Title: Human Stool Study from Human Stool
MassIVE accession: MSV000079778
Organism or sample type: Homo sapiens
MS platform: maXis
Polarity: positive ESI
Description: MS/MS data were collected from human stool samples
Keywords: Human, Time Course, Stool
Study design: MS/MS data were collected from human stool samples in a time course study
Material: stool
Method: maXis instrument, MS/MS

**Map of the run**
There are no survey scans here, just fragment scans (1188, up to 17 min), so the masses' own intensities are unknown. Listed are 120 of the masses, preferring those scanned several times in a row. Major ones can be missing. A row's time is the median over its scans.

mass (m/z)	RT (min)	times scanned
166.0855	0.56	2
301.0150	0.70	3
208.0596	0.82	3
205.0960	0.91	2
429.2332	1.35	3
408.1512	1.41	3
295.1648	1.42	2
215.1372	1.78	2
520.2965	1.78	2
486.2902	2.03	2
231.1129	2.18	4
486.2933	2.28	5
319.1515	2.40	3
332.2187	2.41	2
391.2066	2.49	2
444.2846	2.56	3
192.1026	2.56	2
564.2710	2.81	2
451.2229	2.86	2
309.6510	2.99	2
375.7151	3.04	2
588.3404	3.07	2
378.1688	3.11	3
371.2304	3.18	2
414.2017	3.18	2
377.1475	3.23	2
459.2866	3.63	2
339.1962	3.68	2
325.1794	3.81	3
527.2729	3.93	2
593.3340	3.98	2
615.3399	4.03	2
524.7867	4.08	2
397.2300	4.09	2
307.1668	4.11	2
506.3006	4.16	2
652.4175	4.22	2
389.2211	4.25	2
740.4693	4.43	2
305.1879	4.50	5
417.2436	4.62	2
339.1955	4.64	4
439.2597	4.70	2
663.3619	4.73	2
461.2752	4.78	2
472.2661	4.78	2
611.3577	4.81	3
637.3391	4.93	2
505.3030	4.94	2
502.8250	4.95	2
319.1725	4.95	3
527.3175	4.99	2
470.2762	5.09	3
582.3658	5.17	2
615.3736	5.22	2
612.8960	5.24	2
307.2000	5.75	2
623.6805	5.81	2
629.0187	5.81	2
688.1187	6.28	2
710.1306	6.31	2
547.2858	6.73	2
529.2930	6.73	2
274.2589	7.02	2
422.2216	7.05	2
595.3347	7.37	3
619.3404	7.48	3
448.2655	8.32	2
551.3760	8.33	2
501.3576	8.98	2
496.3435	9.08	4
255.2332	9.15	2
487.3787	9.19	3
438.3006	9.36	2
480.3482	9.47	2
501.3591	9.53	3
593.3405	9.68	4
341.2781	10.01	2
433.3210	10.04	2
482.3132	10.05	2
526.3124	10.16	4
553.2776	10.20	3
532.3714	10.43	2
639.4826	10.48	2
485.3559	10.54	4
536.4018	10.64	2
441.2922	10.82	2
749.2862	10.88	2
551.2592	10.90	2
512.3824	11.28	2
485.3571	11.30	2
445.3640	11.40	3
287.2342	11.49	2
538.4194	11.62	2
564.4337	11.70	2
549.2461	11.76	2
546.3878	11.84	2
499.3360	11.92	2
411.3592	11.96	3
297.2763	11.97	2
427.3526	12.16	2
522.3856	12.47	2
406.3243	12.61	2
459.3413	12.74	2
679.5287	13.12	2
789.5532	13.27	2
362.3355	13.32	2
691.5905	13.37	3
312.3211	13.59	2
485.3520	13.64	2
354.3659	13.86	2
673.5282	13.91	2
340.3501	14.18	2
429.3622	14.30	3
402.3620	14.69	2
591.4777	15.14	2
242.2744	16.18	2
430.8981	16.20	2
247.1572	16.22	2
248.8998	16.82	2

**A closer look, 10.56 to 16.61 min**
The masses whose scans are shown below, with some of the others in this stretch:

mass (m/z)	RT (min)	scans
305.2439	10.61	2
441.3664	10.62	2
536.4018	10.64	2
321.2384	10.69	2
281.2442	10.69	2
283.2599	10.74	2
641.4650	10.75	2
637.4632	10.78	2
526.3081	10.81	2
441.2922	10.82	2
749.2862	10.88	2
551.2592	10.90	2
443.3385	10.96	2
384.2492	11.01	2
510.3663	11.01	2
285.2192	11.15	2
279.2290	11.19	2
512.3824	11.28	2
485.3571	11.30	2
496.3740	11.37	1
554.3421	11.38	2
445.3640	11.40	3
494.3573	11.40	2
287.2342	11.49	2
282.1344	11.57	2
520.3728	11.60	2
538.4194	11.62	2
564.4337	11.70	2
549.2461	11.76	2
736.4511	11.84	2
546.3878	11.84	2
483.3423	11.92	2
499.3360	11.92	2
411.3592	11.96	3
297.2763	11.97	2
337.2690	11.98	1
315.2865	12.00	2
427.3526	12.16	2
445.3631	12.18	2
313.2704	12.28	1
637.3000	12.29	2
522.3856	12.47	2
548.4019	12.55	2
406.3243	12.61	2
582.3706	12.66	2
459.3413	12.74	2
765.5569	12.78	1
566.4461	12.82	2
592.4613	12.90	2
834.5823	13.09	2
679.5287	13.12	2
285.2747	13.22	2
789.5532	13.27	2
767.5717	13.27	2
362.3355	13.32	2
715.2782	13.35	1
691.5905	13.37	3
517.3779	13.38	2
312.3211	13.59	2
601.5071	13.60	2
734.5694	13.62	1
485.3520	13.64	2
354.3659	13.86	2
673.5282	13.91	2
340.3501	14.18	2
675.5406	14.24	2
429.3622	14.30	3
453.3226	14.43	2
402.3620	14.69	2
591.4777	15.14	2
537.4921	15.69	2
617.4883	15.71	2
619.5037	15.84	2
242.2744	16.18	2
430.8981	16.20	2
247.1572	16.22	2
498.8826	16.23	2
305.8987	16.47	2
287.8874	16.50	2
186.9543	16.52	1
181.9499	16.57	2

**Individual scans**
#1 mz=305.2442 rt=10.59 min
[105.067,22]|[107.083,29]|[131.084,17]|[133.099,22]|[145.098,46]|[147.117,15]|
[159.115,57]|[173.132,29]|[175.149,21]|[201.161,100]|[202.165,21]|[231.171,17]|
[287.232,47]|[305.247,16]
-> Ion formula probably C20H33O2+. This scan alone may not settle the call. Some main peaks are unassigned, so the spectrum may be mixed.

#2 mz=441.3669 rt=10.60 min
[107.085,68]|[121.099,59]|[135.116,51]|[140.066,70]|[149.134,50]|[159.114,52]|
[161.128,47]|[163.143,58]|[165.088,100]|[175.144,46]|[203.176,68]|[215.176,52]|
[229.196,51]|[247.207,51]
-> Ion formula probably C30H49O2+. This scan alone may not settle the call. Some main peaks are unassigned, so the spectrum may be mixed.

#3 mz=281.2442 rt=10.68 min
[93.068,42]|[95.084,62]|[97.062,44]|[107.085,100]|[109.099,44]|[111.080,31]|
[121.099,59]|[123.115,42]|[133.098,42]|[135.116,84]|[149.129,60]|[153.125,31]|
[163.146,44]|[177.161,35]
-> Ion formula probably C18H33O2+. This scan alone may not settle the call. (p = 0.69).
Assigned peaks:
  m/z 95.084 C7H11+
  m/z 107.085 C8H11+
  m/z 109.099 C8H13+
  m/z 111.080 C7H11O+
  m/z 121.099 C9H13+
  m/z 123.115 C9H15+
  m/z 135.116 C10H15+
  m/z 153.125 C10H17O+

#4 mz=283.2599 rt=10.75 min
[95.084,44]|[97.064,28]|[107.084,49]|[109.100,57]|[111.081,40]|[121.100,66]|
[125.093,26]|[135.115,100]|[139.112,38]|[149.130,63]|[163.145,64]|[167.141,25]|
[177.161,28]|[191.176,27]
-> Ion formula probably C18H35O2+. This ion alone may not settle the call. (p = 0.70).
Assigned peaks:
  m/z 95.084 C7H11+
  m/z 97.064 C6H9O+
  m/z 107.084 C8H11+
  m/z 109.100 C8H13+
  m/z 111.081 C7H11O+
  m/z 121.100 C9H13+
  m/z 135.115 C10H15+
  m/z 139.112 C9H15O+
  m/z 167.141 C11H19O+

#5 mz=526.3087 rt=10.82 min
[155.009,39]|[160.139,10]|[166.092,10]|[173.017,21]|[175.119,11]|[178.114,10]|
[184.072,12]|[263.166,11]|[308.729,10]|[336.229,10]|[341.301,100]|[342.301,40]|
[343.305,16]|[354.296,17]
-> A weak lead: LPS 18:0, C24H48NO9P, [M+H]+. (p = 0.63).
Assigned peaks:
  m/z 155.009 C3H8O5P+
  m/z 184.072 C5H15NO4P+
  m/z 336.229 C16H35NO4P+
  m/z 341.301 C21H41O3+
  m/z 342.301 C20H40NO3+

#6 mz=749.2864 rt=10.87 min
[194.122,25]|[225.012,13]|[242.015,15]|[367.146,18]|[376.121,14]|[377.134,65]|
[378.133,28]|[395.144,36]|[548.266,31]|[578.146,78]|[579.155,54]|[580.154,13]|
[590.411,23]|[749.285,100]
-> Ion formula probably C42H46NaO11+.

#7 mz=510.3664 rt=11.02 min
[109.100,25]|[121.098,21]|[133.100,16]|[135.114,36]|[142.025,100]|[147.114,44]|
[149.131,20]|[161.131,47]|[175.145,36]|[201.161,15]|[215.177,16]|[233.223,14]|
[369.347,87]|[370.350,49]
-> Ion formula probably C29H53NO4P+. This scan alone may not settle the call. (p = 0.67).
Assigned peaks:
  m/z 109.100 C8H13+
  m/z 133.100 C10H13+
  m/z 142.025 C2H9NO4P+
  m/z 149.131 C11H17+
  m/z 161.131 C12H17+
  m/z 369.347 C27H45+
  m/z 370.350 C26H44N+

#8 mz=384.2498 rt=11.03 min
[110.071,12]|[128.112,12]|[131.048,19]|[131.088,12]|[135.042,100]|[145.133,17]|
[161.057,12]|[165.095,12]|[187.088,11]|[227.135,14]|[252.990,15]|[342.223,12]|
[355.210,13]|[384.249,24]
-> Composition C24H34NO3+; not identified further. This scan alone may not settle the call. Some main peaks are unassigned, so the spectrum may be mixed.

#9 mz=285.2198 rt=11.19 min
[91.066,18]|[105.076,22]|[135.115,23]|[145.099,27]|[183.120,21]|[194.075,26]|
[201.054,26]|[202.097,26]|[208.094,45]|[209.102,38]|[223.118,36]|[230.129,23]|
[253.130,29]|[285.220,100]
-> Ion formula probably C20H29O+. This scan alone may not settle the call. Some main peaks are unassigned, so the spectrum may be mixed.

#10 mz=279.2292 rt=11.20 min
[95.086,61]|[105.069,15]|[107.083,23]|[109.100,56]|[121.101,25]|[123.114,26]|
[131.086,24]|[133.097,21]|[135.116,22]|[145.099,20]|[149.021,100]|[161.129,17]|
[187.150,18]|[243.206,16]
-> Ion formula probably C18H31O2+. Some main peaks are unassigned, so the spectrum may be mixed.

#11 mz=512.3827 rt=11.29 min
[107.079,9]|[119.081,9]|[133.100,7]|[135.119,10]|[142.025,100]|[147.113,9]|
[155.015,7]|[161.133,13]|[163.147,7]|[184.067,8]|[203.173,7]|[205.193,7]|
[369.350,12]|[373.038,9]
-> Composition C29H55NO4P+; not identified further. This scan alone may not settle the call. (p = 0.91).
Assigned peaks:
  m/z 133.100 C10H13+
  m/z 161.133 C12H17+
  m/z 163.147 C12H19+
  m/z 205.193 C15H25+
  m/z 369.350 C27H45+

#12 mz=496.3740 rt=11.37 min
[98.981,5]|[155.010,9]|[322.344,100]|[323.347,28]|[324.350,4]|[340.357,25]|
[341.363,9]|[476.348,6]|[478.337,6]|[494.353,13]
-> Ion C25H55NO6P+, likely [M+H]+ of C25H54NO6P; structure open. (p = 0.93). Likely class: Glycerophospholipids.
Assigned peaks:
  m/z 155.010 C3H8O5P+
  m/z 322.344 C22H44N+
  m/z 340.357 C22H46NO+

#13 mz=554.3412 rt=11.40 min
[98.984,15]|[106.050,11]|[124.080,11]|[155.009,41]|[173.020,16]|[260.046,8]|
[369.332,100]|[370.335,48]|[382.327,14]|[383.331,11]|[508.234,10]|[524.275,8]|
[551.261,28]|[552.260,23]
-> A weak lead: LPS 20:0, C26H52NO9P, [M+H]+. (p = 0.67).
Assigned peaks:
  m/z 98.984 H4O4P+
  m/z 106.050 C3H8NO3+
  m/z 155.009 C3H8O5P+
  m/z 173.020 C3H10O6P+

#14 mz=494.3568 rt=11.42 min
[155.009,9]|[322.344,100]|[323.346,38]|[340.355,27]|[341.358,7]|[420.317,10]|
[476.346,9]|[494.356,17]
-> Lipid LPE O-20:1 (C25H52NO6P, [M+H]+); chains and positions are not fixed. (p = 0.97).
Assigned peaks:
  m/z 155.009 C3H8O5P+
  m/z 322.344 C22H44N+
  m/z 340.355 C22H46NO+
  m/z 476.346 C25H51NO5P+ loss of H2O
  m/z 494.356 C25H53NO6P+ precursor

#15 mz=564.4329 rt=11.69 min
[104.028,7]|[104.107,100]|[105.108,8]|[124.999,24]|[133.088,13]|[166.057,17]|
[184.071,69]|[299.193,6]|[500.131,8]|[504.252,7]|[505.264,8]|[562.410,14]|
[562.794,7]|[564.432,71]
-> A weak lead: LPC O-22:1, C30H62NO6P, [M+H]+. This scan alone may not settle the call. (p = 0.88).
Assigned peaks:
  m/z 104.107 C5H14NO+
  m/z 124.999 C2H6O4P+
  m/z 564.432 C30H63NO6P+ precursor

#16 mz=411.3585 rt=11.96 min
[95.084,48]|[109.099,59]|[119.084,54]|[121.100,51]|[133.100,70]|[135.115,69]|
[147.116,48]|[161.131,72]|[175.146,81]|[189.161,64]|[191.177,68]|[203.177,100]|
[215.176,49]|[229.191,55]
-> Ion C29H47O+, likely [M+H]+ of C29H46O; structure open. Some main peaks are unassigned, so the spectrum may be mixed.

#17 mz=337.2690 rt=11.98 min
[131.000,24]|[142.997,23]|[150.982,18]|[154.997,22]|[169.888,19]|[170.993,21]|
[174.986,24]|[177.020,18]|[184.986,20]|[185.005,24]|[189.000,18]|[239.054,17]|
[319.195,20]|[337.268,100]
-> Ion formula probably C19H38NaO3+. This ion alone may not settle the call. Some main peaks are unassigned, so the spectrum may be mixed.

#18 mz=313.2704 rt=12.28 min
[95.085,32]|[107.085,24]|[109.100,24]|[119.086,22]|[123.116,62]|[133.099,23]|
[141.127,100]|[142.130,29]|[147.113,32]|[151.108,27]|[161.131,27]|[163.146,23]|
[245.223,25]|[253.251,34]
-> Ion C19H37O3+, likely [M+H]+ of C19H36O3; structure open. (p = 0.91). Likely class: Fatty Acyls.
Assigned peaks:
  m/z 95.085 C7H11+
  m/z 107.085 C8H11+
  m/z 109.100 C8H13+
  m/z 119.086 C9H11+
  m/z 123.116 C9H15+
  m/z 133.099 C10H13+
  m/z 141.127 C9H17O+
  m/z 161.131 C12H17+
  m/z 163.146 C12H19+
  m/z 253.251 C17H33O+ loss of C2H4O2

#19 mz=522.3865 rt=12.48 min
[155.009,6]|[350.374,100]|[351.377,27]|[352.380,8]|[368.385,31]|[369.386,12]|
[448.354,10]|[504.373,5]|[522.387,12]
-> Ion formula probably C27H57NO6P+.

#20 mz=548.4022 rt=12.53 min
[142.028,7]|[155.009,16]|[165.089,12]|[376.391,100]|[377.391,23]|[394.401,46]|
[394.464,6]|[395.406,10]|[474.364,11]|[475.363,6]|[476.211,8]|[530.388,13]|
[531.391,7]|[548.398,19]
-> Likely the lipid LPE O-24:2 (C29H58NO6P, [M+H]+). This scan alone may not settle the call. (p = 0.72).
Assigned peaks:
  m/z 155.009 C3H8O5P+
  m/z 165.089 C10H13O2+
  m/z 376.391 C26H50N+
  m/z 394.401 C26H52NO+

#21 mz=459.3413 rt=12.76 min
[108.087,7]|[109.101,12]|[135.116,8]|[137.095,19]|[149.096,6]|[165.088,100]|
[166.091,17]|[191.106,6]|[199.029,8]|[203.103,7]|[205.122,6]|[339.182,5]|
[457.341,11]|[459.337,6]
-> Composition C29H47O4+; not identified further. This scan alone may not settle the call. Some main peaks are unassigned, so the spectrum may be mixed.

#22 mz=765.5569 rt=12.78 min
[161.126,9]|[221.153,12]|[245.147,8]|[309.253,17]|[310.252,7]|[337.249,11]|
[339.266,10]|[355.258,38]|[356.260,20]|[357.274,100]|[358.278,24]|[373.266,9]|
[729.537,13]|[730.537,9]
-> Ion C48H77O7+, likely [M+H]+ of C48H76O7; structure open. Some main peaks are unassigned, so the spectrum may be mixed.

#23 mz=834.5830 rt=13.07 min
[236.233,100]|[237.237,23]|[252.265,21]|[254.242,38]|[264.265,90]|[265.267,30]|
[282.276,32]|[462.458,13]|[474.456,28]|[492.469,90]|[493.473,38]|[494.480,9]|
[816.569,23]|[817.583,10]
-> Ion formula probably C44H84NO13+. Some main peaks are unassigned, so the spectrum may be mixed.

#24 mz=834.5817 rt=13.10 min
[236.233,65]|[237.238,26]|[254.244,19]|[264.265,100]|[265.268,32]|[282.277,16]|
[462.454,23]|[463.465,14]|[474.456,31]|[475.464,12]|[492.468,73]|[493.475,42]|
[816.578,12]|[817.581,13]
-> Ion formula probably C44H84NO13+.

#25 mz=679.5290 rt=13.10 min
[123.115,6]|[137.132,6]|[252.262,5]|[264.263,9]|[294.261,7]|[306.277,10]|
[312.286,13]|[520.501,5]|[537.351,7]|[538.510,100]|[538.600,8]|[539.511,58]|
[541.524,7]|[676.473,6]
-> Ion formula probably C36H76N2O7P+. This spectrum alone may not be enough to confirm it. (p = 0.50).
Assigned peaks:
  m/z 123.115 C9H15+
  m/z 137.132 C10H17+
  m/z 306.277 C20H36NO+
  m/z 312.286 C19H38NO2+

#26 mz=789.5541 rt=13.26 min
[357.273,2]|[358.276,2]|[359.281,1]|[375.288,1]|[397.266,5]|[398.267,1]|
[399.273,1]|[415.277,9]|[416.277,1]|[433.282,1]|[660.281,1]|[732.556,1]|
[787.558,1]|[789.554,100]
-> Likely CC(CCC(=O)O)C1CCC2C3C(O)CC4CC(OC(=O)CCC(C)C5CCC6C7CCC8CC(O)CCC8(C)C7CC(O)C56C)CCC4(C)C3CCC12C or a close isomer (C48H78O7, [M+Na]+). (p = 0.74). Likely class: Steroids and steroid derivatives. This scan alone may not settle the call.
Assigned peaks:
  m/z 357.273 C22H38NaO2+
  m/z 415.277 C24H40NaO4+
  m/z 789.554 C48H78NaO7+ precursor
Chance of each structure for C48H78O7 [M+Na]+:
  CC(CCC(=O)O)C1CCC2C3C(O)CC4CC(OC(=O)CCC(C)C5CCC6C7CCC8CC(O)CCC8(C)C7CC(O)C56C)CCC4(C)C3CCC12C (0.13)
  CC(CCC(=O)OC1CCC2(C)C(CCC3C2CC(O)C2(C)C(C(C)CCC(=O)O)CCC32)C1)C1CCC2C3CCC4CC(O)CCC4(C)C3CC(O)C12C (0.07)
  CC(CCC(=O)OC1CCC2(C)C(C1)CC(O)C1C2CCC2(C)C(C(C)CCC(=O)O)CCC12)C1CCC2C3C(O)CC4CC(O)CCC4(C)C3CCC12C (0.05)
  CC(CCC(=O)OC1CC2CC(O)CCC2(C)C2CCC3(C)C(C(C)CCC(=O)O)CCC3C12)C1CCC2C3C(O)CC4CC(O)CCC4(C)C3CCC12C (0.03)
  none of these (0.72)

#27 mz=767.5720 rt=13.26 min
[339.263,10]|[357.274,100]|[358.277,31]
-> Comes out with scan 26, and together they fit one molecule, C48H78O7, as [M+Na]+ there and [M+H]+ here. The ion is then C48H79O7+.
Assigned peaks:
  m/z 357.274 C24H37O2+

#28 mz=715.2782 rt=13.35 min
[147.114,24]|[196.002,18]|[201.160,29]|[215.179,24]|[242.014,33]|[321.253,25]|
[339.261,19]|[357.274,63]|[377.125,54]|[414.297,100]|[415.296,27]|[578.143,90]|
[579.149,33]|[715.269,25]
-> Ion formula probably C42H44NaO9+. This scan alone may not settle the call.

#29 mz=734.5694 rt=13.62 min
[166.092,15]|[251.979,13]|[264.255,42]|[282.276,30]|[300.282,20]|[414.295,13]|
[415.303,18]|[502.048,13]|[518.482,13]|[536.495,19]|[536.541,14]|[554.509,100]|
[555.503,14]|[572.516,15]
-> Ion formula probably C40H81NO8P+. (p = 0.66).
Assigned peaks:
  m/z 282.276 C18H36NO+
  m/z 414.295 C19H45NO6P+
  m/z 536.541 C35H70NO2+
  m/z 572.516 C34H71NO3P+

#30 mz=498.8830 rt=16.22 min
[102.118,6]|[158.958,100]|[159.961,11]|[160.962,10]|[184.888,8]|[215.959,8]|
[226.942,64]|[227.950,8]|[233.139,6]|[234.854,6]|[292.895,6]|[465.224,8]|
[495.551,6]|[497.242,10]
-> Reads as inorganic or metal-containing ion. This scan alone may not settle the call. (p = 0.72)

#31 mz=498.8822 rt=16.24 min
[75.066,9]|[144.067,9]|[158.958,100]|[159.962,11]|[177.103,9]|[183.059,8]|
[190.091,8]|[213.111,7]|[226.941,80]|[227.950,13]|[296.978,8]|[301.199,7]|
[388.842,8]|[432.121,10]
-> Reads as inorganic or metal-containing ion. This scan alone may not settle the call. (p = 0.67)

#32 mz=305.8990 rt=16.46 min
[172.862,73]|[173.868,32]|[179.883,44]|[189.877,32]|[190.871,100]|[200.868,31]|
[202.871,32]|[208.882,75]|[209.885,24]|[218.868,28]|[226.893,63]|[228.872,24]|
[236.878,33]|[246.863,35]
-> Reads as inorganic or metal-containing ion. This scan alone may not settle the call. (p = 0.78)

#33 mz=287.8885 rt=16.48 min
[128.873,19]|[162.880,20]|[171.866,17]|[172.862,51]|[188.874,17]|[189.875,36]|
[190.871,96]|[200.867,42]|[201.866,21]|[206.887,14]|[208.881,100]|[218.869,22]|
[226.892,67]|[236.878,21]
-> Reads as inorganic or metal-containing ion. (p = 0.80)

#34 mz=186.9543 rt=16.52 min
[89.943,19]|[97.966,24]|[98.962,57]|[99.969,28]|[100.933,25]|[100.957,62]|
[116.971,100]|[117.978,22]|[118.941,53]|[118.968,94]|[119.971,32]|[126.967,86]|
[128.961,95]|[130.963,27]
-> Reads as inorganic or metal-containing ion. (p = 0.80)

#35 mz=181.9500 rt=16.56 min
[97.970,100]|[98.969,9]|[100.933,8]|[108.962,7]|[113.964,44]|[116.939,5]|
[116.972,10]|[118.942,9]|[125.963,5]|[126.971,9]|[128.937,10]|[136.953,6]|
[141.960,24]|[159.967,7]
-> Reads as inorganic or metal-containing ion. (p = 0.80)

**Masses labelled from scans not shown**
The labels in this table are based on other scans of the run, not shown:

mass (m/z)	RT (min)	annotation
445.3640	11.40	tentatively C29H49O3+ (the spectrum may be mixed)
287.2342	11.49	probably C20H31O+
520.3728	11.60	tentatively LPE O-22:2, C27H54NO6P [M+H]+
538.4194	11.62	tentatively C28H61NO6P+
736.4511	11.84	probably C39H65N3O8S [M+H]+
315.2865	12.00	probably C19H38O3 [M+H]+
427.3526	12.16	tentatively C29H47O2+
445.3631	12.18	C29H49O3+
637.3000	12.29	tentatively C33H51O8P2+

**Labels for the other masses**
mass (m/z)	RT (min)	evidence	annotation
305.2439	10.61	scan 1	tentatively C20H33O2+ (the spectrum may be mixed)
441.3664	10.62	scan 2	tentatively C30H49O2+ (the spectrum may be mixed)
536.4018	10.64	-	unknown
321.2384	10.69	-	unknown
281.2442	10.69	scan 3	tentatively C18H33O2+
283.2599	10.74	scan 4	tentatively C18H35O2+
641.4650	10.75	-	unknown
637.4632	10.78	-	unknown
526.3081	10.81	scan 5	tentatively LPS 18:0, C24H48NO9P [M+H]+
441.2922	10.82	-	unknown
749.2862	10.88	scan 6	tentatively C42H46NaO11+
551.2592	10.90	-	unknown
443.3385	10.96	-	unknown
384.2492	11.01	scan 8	probably C24H34NO3+ (the spectrum may be mixed)
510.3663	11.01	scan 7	tentatively C29H53NO4P+
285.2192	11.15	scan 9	tentatively C20H29O+ (the spectrum may be mixed)
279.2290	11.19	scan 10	tentatively C18H31O2+ (the spectrum may be mixed)
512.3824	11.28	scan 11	probably C29H55NO4P+
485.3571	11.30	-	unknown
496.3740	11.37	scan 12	probably C25H54NO6P [M+H]+
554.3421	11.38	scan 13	tentatively LPS 20:0, C26H52NO9P [M+H]+
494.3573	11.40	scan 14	LPE O-20:1, C25H52NO6P [M+H]+
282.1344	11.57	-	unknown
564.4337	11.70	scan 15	tentatively LPC O-22:1, C30H62NO6P [M+H]+
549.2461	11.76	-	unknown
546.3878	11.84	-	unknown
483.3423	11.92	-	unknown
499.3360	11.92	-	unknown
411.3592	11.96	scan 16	probably C29H46O [M+H]+ (the spectrum may be mixed)
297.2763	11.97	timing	probably [M+H-H2O]+ of the molecule that gives 315.2865 (C19H38O3)
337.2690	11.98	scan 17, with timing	probably [M+Na]+ of the molecule that gives 315.2865 (C19H38O3)
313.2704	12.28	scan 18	probably C19H36O3 [M+H]+
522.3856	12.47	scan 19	tentatively C27H57NO6P+
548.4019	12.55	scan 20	likely LPE O-24:2, C29H58NO6P [M+H]+
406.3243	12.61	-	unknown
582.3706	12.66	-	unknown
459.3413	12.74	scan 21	probably C29H47O4+ (the spectrum may be mixed)
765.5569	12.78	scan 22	probably C48H76O7 [M+H]+ (the spectrum may be mixed)
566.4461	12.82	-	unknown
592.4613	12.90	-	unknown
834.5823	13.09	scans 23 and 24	tentatively C44H84NO13+ (the spectrum may be mixed)
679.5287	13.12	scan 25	tentatively C36H76N2O7P+
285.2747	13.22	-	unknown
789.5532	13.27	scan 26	likely CC(CCC(=O)O)C1CCC2C3C(O)CC4CC(OC(=O)CCC(C)C5CCC6C7CCC8CC(O)CCC8(C)C7CC(O)C56C)CCC4(C)C3CCC12C or an isomer, C48H78O7 [M+Na]+
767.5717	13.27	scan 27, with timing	probably [M+H]+ of the molecule that gives 789.5532 (C48H78O7)
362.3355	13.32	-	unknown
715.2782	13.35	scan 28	tentatively C42H44NaO9+
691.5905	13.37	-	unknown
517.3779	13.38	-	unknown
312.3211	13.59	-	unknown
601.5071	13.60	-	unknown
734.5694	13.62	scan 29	tentatively C40H81NO8P+
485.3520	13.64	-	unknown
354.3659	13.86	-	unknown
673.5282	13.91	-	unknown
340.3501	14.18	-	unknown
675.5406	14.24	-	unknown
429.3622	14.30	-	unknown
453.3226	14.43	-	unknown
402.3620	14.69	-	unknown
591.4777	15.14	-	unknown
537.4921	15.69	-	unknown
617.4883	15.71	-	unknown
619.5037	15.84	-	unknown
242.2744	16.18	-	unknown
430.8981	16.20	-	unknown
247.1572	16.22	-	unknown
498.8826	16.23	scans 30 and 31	probably an inorganic or metal-containing ion
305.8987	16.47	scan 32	probably an inorganic or metal-containing ion
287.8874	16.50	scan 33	probably an inorganic or metal-containing ion
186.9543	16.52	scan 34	probably an inorganic or metal-containing ion
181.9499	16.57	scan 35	probably an inorganic or metal-containing ion

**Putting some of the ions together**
- At 12.00 min, 3 masses probably come from one molecule, C19H38O3: 315.2865 [M+H]+, 337.2690 [M+Na]+ and 297.2763 [M+H-H2O]+.
- At 13.27 min, 2 masses probably come from one molecule, likely CC(CCC(=O)O)C1CCC2C3C(O)CC4CC(OC(=O)CCC(C)C5CCC6C7CCC8CC(O)CCC8(C)C7CC(O)C56C)CCC4(C)C3CCC12C or an isomer (C48H78O7): 789.5532 [M+Na]+ and 767.5717 [M+H]+.